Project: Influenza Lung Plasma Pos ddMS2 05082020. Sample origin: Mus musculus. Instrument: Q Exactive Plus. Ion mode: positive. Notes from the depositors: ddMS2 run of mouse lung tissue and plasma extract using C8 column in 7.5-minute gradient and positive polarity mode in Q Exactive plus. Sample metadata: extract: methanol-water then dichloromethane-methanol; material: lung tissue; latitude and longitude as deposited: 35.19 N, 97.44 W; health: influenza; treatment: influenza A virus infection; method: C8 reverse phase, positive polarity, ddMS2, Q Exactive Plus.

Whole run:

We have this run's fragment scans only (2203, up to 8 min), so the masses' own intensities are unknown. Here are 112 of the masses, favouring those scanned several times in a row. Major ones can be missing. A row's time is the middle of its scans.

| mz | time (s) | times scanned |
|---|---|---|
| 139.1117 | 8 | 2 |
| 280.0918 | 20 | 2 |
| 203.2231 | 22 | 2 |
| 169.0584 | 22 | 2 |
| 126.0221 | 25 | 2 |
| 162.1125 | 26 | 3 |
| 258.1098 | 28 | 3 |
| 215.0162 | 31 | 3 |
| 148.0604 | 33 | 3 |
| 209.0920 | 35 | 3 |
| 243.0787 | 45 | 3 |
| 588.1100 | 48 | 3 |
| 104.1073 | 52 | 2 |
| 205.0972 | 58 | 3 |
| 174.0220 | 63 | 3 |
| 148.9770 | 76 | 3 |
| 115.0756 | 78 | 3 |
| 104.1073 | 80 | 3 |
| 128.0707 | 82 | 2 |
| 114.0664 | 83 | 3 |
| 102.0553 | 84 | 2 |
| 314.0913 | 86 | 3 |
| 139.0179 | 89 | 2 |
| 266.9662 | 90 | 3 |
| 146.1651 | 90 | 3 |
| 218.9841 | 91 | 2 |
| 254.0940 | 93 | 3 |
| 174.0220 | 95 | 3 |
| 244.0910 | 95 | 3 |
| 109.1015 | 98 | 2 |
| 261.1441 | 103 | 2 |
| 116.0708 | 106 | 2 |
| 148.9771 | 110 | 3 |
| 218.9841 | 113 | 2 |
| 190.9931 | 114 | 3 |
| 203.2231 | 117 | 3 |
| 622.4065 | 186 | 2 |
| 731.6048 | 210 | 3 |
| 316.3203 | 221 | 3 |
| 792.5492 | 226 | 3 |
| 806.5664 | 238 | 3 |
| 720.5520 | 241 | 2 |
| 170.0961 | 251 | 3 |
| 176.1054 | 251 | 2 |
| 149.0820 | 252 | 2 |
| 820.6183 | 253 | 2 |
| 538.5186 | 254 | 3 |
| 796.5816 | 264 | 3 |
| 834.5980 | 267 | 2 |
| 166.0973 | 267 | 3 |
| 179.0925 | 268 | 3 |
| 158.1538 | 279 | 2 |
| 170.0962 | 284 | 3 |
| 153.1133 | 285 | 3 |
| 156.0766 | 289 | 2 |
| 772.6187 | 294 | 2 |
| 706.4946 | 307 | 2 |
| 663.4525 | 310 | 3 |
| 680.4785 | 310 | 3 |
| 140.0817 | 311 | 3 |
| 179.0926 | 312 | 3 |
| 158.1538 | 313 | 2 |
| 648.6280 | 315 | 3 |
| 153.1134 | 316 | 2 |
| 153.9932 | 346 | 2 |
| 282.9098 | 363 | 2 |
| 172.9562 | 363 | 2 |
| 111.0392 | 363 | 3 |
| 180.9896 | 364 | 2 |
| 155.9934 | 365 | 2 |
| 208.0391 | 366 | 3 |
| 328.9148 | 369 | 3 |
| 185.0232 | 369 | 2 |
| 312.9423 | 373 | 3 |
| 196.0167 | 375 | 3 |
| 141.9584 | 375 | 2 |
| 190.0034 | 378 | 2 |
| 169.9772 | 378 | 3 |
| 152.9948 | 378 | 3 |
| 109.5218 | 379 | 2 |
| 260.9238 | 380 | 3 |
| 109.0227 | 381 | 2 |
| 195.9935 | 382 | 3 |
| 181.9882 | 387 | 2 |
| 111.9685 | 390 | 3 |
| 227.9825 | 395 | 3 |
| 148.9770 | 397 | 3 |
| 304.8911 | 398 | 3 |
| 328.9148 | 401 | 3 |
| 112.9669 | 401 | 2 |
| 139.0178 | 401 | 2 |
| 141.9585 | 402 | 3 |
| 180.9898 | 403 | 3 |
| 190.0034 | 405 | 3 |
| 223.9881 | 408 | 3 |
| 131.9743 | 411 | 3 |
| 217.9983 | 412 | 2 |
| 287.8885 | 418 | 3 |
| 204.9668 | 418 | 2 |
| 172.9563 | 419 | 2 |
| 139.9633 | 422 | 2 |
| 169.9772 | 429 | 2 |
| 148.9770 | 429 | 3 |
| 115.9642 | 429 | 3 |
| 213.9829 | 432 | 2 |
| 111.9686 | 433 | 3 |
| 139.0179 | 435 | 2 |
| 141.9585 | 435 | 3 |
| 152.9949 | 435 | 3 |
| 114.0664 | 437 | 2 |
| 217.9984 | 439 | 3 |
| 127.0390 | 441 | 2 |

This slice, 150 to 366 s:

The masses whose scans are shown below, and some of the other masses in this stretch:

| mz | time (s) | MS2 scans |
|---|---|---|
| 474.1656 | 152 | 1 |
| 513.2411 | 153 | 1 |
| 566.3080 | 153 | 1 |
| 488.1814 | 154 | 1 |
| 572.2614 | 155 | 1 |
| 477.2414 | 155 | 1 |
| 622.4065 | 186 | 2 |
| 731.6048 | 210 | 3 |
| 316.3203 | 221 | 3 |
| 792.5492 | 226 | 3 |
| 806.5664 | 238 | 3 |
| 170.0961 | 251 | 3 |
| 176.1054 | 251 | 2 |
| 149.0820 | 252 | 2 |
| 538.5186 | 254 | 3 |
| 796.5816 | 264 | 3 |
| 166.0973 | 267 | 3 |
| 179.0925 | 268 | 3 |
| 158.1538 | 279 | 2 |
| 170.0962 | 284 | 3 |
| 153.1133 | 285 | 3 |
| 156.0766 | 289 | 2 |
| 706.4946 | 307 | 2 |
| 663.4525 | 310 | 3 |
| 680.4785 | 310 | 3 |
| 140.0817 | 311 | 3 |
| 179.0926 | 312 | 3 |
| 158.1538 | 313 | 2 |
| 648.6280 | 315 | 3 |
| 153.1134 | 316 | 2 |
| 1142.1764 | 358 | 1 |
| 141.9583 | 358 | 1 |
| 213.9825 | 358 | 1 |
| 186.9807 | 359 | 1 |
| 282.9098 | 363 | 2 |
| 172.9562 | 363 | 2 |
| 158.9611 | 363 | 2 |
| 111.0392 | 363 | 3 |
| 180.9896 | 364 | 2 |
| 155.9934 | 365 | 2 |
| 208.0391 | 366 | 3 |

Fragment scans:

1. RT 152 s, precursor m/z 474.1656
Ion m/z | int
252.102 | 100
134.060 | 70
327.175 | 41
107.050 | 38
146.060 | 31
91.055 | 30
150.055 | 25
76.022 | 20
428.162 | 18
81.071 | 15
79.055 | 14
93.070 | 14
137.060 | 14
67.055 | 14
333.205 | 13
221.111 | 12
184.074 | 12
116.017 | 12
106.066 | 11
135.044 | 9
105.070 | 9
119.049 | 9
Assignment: Mass differences fit CH2O2 to 428.162. Ion C26H24N3O6+, likely [M+H]+ of C26H23N3O6; structure open. This scan alone may not settle the call. Confidence 0.70.

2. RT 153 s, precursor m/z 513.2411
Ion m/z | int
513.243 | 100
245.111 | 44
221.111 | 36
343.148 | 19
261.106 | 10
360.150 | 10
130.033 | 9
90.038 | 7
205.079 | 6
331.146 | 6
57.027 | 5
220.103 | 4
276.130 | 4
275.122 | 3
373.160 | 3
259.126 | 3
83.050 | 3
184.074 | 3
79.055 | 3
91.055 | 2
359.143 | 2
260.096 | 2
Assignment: Fragments with one fitting formula: 91.055 C7H7+, 83.050 C5H7O+, 79.055 C6H7+. Candidate ion formulas, none certain: C28H37N2O5S+ 0.36. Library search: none.

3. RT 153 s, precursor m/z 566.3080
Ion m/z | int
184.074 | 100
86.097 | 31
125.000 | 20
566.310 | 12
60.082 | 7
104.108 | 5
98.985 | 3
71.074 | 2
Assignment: Tentative composition C24H50NNaO10P+. Another ion of the same compound would help confirm this. Confidence 0.68.

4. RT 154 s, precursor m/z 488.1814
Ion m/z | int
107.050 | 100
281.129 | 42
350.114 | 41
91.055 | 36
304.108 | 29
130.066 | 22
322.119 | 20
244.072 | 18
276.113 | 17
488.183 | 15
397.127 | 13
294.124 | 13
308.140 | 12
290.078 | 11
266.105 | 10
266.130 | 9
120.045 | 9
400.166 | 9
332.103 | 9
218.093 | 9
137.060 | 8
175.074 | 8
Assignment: Ion C27H26N3O6+, likely [M+H]+ of C27H25N3O6; structure open. Confidence 0.72.

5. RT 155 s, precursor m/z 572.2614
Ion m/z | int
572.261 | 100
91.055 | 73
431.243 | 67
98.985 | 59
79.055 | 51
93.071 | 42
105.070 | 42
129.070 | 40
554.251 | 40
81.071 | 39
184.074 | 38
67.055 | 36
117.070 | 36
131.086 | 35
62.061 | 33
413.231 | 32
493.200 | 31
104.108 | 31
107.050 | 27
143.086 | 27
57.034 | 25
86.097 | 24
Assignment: Fragments with one fitting formula: 129.070 C10H9+, 105.070 C8H9+, 93.071 C7H9+, 91.055 C7H7+, 79.055 C6H7+. Candidate ion formulas, none certain: C27H43NO10P+ 0.72; C32H39NNaO7+ 0.21. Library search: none.

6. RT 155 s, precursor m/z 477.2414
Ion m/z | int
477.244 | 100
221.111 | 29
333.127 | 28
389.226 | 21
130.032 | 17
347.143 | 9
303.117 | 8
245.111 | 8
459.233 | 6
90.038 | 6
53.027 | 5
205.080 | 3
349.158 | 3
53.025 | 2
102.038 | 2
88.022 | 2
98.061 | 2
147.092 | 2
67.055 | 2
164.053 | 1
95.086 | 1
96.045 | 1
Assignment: Mass differences fit H2O to 459.233. Fragments with one fitting formula: 147.092 C9H11N2+, 98.061 C5H8NO+, 67.055 C5H7+. Candidate ion formulas, none certain: C25H37N2O5S+ 0.82. Top candidate: [M+H]+ of C25H36N2O5S. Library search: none.

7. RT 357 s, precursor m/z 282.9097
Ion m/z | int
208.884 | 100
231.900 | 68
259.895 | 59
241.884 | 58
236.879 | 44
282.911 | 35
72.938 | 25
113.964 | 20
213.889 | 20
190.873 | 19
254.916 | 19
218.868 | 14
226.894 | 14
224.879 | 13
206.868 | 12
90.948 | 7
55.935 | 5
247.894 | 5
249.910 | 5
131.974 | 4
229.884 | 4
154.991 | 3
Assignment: Likely inorganic or metal-containing ion. Confidence 0.80.

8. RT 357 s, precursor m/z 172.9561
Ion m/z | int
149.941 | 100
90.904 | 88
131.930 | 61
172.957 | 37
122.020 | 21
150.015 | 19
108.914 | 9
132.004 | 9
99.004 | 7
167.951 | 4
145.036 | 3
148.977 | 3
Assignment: Likely inorganic or metal-containing ion. Confidence 0.80.

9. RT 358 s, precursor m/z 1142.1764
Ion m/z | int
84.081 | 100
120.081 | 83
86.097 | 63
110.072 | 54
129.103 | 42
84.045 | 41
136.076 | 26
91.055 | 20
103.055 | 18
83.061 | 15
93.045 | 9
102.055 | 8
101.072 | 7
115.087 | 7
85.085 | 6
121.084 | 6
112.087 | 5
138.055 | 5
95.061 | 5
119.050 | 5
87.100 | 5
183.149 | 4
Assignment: Fragments with one fitting formula: 120.081 C8H10N+, 110.072 C5H8N3+, 86.097 C5H12N+, 84.081 C5H10N+, 84.045 C4H6NO+. Formula: undetermined. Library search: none.

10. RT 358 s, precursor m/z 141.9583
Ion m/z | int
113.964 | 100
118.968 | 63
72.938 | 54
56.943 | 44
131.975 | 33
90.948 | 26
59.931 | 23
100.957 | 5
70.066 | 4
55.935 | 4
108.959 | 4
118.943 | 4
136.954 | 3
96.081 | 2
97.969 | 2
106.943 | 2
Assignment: Likely inorganic or metal-containing ion. Confidence 0.80.

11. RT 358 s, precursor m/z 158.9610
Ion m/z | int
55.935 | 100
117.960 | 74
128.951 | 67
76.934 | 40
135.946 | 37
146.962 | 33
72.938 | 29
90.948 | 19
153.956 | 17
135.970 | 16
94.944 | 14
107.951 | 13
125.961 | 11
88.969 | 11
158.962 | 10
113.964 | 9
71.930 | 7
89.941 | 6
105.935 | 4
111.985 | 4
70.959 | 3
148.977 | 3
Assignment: Likely inorganic or metal-containing ion. Confidence 0.80.

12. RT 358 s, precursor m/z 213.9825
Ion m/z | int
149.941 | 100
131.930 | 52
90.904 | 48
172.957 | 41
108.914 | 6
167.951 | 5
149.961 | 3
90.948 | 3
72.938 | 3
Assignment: Likely inorganic or metal-containing ion. Confidence 0.80.

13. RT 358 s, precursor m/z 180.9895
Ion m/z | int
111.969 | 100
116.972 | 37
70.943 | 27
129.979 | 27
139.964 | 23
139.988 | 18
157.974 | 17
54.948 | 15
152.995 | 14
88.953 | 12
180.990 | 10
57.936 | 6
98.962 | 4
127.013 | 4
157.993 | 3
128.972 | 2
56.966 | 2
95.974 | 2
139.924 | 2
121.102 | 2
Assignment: Likely inorganic or metal-containing ion. Confidence 0.80.

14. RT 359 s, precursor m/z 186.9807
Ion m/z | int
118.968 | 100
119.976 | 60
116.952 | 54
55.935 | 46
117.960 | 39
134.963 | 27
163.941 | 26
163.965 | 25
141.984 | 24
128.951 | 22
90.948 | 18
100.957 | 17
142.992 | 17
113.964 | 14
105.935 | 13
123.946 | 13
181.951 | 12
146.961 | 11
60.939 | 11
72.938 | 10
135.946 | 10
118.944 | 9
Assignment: Likely inorganic or metal-containing ion. Confidence 0.80.

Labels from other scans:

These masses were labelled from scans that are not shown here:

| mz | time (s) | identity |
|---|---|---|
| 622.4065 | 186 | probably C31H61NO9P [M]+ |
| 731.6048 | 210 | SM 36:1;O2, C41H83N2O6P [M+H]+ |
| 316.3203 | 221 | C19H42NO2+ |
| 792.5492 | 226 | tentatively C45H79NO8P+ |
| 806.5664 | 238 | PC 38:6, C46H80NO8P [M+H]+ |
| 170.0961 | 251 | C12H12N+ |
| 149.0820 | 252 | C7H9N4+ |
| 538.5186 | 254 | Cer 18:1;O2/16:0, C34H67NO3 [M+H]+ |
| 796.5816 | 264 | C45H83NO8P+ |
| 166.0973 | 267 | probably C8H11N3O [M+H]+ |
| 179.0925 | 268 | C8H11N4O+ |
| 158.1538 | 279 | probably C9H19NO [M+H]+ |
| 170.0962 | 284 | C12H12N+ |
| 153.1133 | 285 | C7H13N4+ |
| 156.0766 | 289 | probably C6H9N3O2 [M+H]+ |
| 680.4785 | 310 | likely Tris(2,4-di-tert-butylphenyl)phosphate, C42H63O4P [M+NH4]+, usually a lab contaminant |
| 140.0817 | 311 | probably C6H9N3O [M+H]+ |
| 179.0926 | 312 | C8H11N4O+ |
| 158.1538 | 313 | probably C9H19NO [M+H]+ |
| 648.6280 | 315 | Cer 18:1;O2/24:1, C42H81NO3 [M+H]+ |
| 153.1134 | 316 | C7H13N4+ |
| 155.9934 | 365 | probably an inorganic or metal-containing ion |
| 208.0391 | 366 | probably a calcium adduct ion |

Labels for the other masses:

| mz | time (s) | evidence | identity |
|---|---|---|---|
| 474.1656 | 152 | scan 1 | probably C26H23N3O6 [M+H]+ |
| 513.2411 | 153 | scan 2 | not assigned |
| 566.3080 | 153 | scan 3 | tentatively C24H50NNaO10P+ |
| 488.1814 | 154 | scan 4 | probably C27H25N3O6 [M+H]+ |
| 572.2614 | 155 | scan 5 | not assigned |
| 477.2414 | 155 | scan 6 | not assigned |
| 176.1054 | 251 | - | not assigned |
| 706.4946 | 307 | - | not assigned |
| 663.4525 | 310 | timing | probably [M+H]+ of the molecule that gives 680.4785 (likely Tris(2,4-di-tert-butylphenyl)phosphate), usually a lab contaminant |
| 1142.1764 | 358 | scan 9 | not assigned |
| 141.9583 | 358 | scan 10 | probably an inorganic or metal-containing ion |
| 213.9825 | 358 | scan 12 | probably an inorganic or metal-containing ion |
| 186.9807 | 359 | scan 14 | probably an inorganic or metal-containing ion |
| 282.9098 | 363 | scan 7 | probably an inorganic or metal-containing ion |
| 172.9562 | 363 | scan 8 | probably an inorganic or metal-containing ion |
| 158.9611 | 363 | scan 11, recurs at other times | probably an inorganic or metal-containing ion (perhaps background, or a peak's tail) |
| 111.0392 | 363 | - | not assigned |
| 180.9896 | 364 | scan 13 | probably an inorganic or metal-containing ion |

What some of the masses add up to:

- At 310 s, 2 masses probably come from one molecule, likely Tris(2,4-di-tert-butylphenyl)phosphate (C42H63O4P), usually a lab contaminant: 680.4785 [M+NH4]+ and 663.4525 [M+H]+.